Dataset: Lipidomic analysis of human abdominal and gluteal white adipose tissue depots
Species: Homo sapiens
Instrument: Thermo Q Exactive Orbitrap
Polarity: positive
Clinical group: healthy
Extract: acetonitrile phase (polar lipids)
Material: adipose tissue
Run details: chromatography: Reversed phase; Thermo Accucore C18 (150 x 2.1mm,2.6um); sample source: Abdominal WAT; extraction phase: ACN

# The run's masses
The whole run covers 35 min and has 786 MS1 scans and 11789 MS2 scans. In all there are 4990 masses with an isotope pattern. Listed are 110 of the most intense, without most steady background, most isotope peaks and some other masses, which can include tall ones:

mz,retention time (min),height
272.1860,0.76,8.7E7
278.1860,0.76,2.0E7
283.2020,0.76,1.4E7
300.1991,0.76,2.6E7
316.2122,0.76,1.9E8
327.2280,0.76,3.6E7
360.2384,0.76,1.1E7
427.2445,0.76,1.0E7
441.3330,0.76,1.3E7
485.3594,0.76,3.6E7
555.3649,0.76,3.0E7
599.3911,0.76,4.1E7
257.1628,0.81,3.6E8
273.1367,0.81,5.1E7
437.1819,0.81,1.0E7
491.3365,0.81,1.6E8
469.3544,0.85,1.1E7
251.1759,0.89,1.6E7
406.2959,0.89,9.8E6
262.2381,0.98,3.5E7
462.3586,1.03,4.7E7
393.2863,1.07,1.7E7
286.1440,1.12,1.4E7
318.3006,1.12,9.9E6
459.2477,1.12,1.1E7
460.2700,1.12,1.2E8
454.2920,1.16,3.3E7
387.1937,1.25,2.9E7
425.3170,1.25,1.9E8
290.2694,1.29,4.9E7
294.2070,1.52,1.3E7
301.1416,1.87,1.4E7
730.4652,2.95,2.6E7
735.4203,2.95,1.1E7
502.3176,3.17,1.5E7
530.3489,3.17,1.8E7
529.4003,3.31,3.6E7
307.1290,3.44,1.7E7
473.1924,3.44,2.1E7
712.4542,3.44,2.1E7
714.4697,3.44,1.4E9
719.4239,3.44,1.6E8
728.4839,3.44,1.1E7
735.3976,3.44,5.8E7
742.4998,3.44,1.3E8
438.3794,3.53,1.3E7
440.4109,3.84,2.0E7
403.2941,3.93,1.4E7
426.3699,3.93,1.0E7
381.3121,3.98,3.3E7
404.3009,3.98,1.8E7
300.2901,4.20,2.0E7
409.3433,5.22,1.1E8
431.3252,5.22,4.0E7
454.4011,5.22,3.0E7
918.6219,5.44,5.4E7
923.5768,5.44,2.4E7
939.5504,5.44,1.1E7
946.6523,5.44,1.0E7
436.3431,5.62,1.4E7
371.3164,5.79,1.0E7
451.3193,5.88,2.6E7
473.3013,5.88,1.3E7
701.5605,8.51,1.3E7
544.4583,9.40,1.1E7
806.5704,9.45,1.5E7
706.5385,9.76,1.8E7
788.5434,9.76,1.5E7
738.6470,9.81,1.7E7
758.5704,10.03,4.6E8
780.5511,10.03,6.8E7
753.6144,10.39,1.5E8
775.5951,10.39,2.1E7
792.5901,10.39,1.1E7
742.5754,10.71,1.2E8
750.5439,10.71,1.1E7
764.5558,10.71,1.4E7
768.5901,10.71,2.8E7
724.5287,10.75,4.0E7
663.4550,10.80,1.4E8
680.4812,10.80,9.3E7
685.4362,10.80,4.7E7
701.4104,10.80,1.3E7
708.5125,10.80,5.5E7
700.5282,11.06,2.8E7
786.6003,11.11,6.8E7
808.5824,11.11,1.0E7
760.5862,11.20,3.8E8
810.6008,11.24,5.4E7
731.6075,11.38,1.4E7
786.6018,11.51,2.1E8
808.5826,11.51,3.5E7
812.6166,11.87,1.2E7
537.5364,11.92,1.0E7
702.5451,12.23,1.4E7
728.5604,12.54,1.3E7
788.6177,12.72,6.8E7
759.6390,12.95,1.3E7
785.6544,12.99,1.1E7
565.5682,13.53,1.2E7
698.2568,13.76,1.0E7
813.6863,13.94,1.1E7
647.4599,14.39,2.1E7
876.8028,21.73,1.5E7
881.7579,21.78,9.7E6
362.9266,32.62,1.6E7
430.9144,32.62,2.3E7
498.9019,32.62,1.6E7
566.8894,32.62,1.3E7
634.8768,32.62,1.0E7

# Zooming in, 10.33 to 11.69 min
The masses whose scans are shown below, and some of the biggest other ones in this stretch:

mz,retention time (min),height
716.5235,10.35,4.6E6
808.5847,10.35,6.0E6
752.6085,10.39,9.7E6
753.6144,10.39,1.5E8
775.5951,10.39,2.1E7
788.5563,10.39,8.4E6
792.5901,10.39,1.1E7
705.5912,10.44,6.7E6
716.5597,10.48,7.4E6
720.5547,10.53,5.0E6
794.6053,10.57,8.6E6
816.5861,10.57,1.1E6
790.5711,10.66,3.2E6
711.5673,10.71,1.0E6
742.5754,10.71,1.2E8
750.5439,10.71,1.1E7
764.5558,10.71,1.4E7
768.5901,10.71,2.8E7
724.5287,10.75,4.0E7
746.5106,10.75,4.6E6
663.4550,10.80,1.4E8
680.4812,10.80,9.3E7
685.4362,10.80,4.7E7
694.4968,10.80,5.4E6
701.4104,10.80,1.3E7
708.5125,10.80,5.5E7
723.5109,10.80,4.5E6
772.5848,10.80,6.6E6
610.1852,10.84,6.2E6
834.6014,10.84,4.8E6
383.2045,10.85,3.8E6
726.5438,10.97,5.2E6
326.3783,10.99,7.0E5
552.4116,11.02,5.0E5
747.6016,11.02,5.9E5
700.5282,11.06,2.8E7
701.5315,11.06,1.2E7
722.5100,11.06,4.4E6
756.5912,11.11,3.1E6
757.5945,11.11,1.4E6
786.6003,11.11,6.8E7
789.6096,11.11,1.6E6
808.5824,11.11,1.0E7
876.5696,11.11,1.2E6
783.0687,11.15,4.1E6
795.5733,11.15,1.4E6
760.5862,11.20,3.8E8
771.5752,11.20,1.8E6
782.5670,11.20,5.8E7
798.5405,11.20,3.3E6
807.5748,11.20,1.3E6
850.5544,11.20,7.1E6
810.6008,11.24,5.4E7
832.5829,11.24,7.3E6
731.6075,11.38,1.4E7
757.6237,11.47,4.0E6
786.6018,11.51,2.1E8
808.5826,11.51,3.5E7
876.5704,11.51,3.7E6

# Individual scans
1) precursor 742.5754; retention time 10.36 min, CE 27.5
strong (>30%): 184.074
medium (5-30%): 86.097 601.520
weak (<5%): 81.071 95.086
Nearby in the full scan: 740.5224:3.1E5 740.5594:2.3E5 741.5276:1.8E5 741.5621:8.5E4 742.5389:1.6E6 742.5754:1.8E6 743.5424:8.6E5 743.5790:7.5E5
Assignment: [M+H]+ of PC O-34:3, C42H80NO7P (rule-based lipid annotation).

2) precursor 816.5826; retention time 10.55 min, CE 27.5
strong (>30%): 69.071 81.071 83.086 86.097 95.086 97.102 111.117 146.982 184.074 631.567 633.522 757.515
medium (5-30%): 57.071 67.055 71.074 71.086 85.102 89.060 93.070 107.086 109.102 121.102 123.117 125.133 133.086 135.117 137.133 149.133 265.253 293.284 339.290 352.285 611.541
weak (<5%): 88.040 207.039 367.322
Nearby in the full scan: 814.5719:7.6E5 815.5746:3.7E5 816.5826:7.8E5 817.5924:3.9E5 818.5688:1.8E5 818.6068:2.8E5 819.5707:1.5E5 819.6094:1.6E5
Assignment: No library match. Formula: undetermined. Small ions: 97.102 C7H13+, 95.086 C7H11+, 86.097 C5H12N+, 83.086 C6H11+, 69.071 C5H9+.

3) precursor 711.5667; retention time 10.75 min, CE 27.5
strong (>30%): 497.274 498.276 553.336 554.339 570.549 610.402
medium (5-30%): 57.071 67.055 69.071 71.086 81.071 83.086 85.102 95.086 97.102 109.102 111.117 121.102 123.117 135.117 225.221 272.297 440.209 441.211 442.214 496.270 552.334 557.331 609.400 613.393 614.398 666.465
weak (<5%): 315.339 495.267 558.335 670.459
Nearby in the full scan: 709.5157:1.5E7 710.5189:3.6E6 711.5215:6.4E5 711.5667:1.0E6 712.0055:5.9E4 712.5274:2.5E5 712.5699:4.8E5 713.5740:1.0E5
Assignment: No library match. Formula: undetermined. Neutral losses: C2H8NO4P to 570.549. Small ions: 109.102 C8H13+, 95.086 C7H11+, 83.086 C6H11+, 81.071 C6H9+, 71.086 C5H11+.

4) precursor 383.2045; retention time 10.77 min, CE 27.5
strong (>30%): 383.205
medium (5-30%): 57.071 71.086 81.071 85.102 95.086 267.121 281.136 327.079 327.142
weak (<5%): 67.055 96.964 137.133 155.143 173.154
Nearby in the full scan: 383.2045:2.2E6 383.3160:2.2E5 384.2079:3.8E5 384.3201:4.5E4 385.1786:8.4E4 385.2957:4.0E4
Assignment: Composition C18H32NaO7+; not identified further.

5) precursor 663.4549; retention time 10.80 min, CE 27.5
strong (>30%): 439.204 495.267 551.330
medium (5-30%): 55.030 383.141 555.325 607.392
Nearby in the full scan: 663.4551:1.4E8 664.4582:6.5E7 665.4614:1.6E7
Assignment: C42H63O4P, seen as [M+H]+. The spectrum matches Tris(2,4-di-tert-butylphenyl)phosphate, CC(C)(C)c1ccc(OP(=O)(Oc2ccc(C(C)(C)C)cc2C(C)(C)C)Oc2ccc(C(C)(C)C)cc2C(C)(C)C)c(C(C)(C)C)c1 (MSI level 2). A positional isomer or stereoisomer could give the same spectrum.

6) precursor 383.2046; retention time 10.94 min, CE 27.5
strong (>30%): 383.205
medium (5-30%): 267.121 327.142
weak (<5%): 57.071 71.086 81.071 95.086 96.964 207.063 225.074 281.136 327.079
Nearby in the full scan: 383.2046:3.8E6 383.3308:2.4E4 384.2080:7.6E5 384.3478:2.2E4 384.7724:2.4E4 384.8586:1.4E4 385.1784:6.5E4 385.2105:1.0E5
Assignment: Likely Tributyl citrate, CCCCOC(=O)CC(O)(CC(=O)OCCCC)C(=O)OCCCC (C18H32O7, [M+Na]+).
Structure candidates for C18H32O7 [M+Na]+, most likely first:
  0.89 Tributyl citrate, CCCCOC(=O)CC(O)(CC(=O)OCCCC)C(=O)OCCCC
  0.06 tris(2-methylpropyl) 2-hydroxypropane-1,2,3-tricarboxylate, CC(C)COC(=O)CC(O)(CC(=O)OCC(C)C)C(=O)OCC(C)C
  0.05 not listed

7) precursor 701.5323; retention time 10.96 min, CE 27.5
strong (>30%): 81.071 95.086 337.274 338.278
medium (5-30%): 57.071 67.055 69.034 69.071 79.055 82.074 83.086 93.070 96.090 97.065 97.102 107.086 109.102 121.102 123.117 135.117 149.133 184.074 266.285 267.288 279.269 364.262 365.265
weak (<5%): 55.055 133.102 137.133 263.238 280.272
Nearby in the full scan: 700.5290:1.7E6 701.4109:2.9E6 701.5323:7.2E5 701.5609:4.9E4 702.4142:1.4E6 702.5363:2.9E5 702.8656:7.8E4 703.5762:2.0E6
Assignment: Composition C39H75NO7P+; not identified further. What was isolated is the M+1 isotope of that ion. The spectrum may be mixed.

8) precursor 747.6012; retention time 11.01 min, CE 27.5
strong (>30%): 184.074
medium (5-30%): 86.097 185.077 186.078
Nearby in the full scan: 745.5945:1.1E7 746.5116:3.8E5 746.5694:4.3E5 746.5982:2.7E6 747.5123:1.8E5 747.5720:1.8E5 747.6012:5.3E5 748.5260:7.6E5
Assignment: Ion formula probably C41H84N2O7P+. Another ion of the same compound would help confirm this.

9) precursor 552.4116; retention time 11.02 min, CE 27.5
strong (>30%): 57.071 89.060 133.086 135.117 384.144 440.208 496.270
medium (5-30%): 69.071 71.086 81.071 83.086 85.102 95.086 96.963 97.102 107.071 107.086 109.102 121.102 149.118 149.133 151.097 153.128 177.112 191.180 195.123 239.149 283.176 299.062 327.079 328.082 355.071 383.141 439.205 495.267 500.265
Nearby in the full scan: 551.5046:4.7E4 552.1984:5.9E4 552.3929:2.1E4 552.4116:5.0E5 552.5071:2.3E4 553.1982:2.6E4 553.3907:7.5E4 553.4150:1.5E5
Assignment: Ion formula probably C28H58NO9+. This spectrum alone may not be enough to confirm it.
Structure candidates for C28H54O9 [M+NH4]+, most likely first:
  0.10 CCCCCCCCCCCCCOCCOCCOCCOCCOCCOC(=O)CCC(=O)OC (in silico)
  0.90 not listed

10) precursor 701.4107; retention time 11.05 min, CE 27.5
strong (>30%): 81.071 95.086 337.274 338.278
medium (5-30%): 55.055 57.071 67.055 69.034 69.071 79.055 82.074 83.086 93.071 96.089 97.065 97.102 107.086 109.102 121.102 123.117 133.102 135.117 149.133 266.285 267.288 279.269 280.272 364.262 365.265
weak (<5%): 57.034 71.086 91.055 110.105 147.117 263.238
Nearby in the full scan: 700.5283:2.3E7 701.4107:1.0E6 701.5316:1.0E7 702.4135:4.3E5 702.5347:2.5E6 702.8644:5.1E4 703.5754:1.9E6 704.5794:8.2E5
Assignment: This mass peaks at the same time as that of scan 5, and the two masses fit one molecule, C42H63O4P, as [M+H]+ there and [M+K]+ here. That would make the ion C42H63KO4P+.

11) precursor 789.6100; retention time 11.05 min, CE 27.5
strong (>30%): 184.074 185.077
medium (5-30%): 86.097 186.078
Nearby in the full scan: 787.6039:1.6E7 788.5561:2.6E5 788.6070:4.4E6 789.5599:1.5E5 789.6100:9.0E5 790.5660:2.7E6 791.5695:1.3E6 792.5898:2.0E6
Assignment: Ion formula probably C43H86N2O8P+. Another ion of the same compound would help confirm this.

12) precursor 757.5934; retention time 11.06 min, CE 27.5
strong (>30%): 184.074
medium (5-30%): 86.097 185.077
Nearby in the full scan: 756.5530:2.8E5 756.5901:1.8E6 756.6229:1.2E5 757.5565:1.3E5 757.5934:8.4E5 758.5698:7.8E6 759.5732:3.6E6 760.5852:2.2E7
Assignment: Ion formula probably C43H83NO7P+.

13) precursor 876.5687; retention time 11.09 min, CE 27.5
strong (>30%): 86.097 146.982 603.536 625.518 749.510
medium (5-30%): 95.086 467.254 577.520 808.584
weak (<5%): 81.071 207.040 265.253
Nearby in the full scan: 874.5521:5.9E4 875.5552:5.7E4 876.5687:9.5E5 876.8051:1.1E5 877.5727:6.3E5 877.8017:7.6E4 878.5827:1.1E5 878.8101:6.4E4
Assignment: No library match. Formula: undetermined. Small ions: 95.086 C7H11+, 86.097 C5H12N+.

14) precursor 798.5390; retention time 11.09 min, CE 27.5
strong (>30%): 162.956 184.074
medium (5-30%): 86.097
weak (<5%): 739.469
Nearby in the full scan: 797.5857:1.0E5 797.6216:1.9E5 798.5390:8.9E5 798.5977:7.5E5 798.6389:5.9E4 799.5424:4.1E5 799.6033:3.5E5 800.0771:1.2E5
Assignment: C42H82KNO8P+; most likely C42H82NO8P as [M+K]+. No structure assigned.

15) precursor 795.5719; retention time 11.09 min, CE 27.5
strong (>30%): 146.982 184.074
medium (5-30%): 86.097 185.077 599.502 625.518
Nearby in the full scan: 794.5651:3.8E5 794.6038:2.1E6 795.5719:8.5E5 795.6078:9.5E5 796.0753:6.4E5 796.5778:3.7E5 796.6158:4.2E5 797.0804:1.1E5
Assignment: Likely multiply charged ion. Another ion of the same compound would help confirm this. The spectrum may be mixed.

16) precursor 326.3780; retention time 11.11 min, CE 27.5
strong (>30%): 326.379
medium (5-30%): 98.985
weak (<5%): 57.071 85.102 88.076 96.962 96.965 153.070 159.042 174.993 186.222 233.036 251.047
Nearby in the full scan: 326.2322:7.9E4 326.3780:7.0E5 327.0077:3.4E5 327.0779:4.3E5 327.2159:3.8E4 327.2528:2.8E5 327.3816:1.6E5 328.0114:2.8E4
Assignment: Ion formula probably C22H48N+.

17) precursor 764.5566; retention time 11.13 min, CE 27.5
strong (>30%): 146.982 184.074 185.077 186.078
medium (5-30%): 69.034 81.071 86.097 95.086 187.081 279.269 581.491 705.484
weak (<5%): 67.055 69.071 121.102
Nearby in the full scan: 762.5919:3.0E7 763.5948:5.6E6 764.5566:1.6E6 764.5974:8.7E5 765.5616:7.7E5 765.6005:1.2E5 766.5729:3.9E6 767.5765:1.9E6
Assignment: This mass peaks at the same time as that of scan 1, and the two masses fit one molecule, C42H80NO7P, as [M+H]+ there and [M+Na]+ here. That would make the ion C42H80NNaO7P+.

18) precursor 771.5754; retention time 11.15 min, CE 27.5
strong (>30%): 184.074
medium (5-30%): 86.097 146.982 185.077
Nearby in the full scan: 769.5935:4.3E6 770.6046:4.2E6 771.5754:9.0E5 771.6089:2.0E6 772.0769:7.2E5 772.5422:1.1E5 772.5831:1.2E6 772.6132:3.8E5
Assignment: Likely multiply charged ion. Another ion of the same compound would help confirm this. The spectrum may be mixed.

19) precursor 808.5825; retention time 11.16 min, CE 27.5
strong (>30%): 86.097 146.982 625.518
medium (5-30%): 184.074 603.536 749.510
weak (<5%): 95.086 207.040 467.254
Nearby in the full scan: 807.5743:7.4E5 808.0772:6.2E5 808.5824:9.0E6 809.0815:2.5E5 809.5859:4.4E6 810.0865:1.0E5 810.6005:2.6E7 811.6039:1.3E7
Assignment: C44H84NNaO8P+; most likely C44H84NO8P as [M+Na]+. No structure assigned.

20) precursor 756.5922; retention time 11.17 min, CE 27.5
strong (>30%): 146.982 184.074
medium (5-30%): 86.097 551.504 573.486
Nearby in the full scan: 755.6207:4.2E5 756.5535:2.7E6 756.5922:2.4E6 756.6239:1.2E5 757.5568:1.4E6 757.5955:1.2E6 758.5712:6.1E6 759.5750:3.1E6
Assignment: Ion formula probably C43H83NO7P+. The spectrum may be mixed.

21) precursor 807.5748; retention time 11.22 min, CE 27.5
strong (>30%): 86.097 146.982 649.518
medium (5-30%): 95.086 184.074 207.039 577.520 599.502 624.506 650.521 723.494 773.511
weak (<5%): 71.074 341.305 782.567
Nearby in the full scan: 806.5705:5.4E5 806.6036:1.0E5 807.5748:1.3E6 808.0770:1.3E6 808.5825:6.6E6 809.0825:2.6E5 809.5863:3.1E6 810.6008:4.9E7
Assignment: Likely multiply charged ion. Another ion of the same compound would help confirm this.

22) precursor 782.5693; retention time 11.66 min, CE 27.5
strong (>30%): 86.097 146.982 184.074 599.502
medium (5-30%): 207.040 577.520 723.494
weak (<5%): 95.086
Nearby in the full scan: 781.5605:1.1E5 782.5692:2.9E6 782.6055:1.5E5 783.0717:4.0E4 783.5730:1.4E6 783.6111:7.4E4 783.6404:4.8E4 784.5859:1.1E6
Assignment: This mass peaks at the same time as that of scan 14, and together they fit one molecule, C42H82NO8P, as [M+K]+ there and [M+Na]+ here. Lipid PC 34:1 (C42H82NO8P, [M+Na]+); chains and positions are not fixed.

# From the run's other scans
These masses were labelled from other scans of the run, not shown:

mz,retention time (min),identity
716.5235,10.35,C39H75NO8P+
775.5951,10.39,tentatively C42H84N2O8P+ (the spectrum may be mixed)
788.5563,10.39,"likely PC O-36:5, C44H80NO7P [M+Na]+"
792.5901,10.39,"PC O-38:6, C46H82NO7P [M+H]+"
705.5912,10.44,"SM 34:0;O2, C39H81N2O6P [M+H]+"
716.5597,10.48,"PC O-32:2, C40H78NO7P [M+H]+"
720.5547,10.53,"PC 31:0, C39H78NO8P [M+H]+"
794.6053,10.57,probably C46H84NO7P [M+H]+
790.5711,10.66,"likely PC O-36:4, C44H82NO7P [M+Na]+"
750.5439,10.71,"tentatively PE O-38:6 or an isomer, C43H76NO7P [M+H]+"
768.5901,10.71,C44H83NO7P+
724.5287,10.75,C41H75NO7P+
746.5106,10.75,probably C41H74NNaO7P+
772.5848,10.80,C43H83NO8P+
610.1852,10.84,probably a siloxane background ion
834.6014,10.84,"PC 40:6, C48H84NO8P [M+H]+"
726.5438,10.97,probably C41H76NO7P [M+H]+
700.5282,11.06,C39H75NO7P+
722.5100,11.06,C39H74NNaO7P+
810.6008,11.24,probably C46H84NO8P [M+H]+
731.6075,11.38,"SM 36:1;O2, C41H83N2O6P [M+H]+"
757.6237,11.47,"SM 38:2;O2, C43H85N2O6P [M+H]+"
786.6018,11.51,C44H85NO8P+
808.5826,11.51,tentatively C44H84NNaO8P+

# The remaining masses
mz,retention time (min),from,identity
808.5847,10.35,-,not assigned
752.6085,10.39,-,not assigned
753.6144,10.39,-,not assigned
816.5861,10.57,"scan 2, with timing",probably [M+Na]+ of the molecule that gives 794.6053 (C46H84NO7P)
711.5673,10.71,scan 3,not assigned
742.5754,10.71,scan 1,"PC O-34:3, C42H80NO7P [M+H]+"
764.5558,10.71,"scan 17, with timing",probably [M+Na]+ of the molecule that gives 742.5754 (PC O-34:3)
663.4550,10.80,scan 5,"putatively Tris(2,4-di-tert-butylphenyl)phosphate, C42H63O4P [M+H]+, usually a lab contaminant"
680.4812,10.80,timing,"probably [M+NH4]+ of the molecule that gives 663.4550 (putatively Tris(2,4-di-tert-butylphenyl)phosphate), usually a lab contaminant"
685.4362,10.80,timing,"probably [M+Na]+ of the molecule that gives 663.4550 (putatively Tris(2,4-di-tert-butylphenyl)phosphate), usually a lab contaminant"
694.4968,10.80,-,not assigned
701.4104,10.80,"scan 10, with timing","probably [M+K]+ of the molecule that gives 663.4550 (putatively Tris(2,4-di-tert-butylphenyl)phosphate), usually a lab contaminant"
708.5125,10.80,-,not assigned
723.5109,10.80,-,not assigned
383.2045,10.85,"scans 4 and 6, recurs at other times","likely Tributyl citrate, C18H32O7 [M+Na]+, usually a lab contaminant (perhaps background, or a peak's tail)"
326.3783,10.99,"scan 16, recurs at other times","tentatively C22H48N+ (perhaps background, or a peak's tail)"
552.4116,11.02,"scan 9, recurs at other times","tentatively C28H58NO9+ (perhaps background, or a peak's tail)"
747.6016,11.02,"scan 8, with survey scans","probably an isotope peak of 744.5905, and not the ion that its scan alone suggests"
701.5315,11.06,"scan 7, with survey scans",probably an isotope peak of 700.5282
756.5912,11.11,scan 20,tentatively C43H83NO7P+ (the spectrum may be mixed)
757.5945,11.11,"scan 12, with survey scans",probably an isotope peak of 756.5912
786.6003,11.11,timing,probably [M+H]+ of the molecule that gives 808.5824 (C44H84NO8P)
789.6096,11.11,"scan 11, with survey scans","probably an isotope peak of 786.6003, and not the ion that its scan alone suggests"
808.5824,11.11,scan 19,probably C44H84NO8P [M+Na]+
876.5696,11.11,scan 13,not assigned
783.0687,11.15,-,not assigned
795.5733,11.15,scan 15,probably a multiply charged ion
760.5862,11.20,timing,probably [M+H]+ of the molecule that gives 782.5670 (PC 34:1)
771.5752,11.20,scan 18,probably a multiply charged ion
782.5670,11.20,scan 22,"PC 34:1, C42H82NO8P [M+Na]+"
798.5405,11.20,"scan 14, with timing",probably [M+K]+ of the molecule that gives 782.5670 (PC 34:1)
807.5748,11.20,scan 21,probably a multiply charged ion
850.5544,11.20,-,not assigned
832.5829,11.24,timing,probably [M+Na]+ of the molecule that gives 810.6008 (C46H84NO8P)
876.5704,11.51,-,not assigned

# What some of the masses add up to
- At 10.57 min, 2 masses probably come from one molecule, C46H84NO7P: 794.6053 [M+H]+ and 816.5861 [M+Na]+.
- At 10.71 min, 2 masses probably come from one molecule, PC O-34:3 (C42H80NO7P): 742.5754 [M+H]+ and 764.5558 [M+Na]+.
- At 10.80 min, 4 masses probably come from one molecule, putatively Tris(2,4-di-tert-butylphenyl)phosphate (C42H63O4P), usually a lab contaminant: 663.4550 [M+H]+, 685.4362 [M+Na]+, 680.4812 [M+NH4]+ and 701.4104 [M+K]+.
- At 11.11 min, 2 masses probably come from one molecule, C44H84NO8P: 808.5824 [M+Na]+ and 786.6003 [M+H]+.
- At 11.20 min, 3 masses probably come from one molecule, PC 34:1 (C42H82NO8P): 782.5670 [M+Na]+, 760.5862 [M+H]+ and 798.5405 [M+K]+.
- At 11.24 min, 2 masses probably come from one molecule, C46H84NO8P: 810.6008 [M+H]+ and 832.5829 [M+Na]+.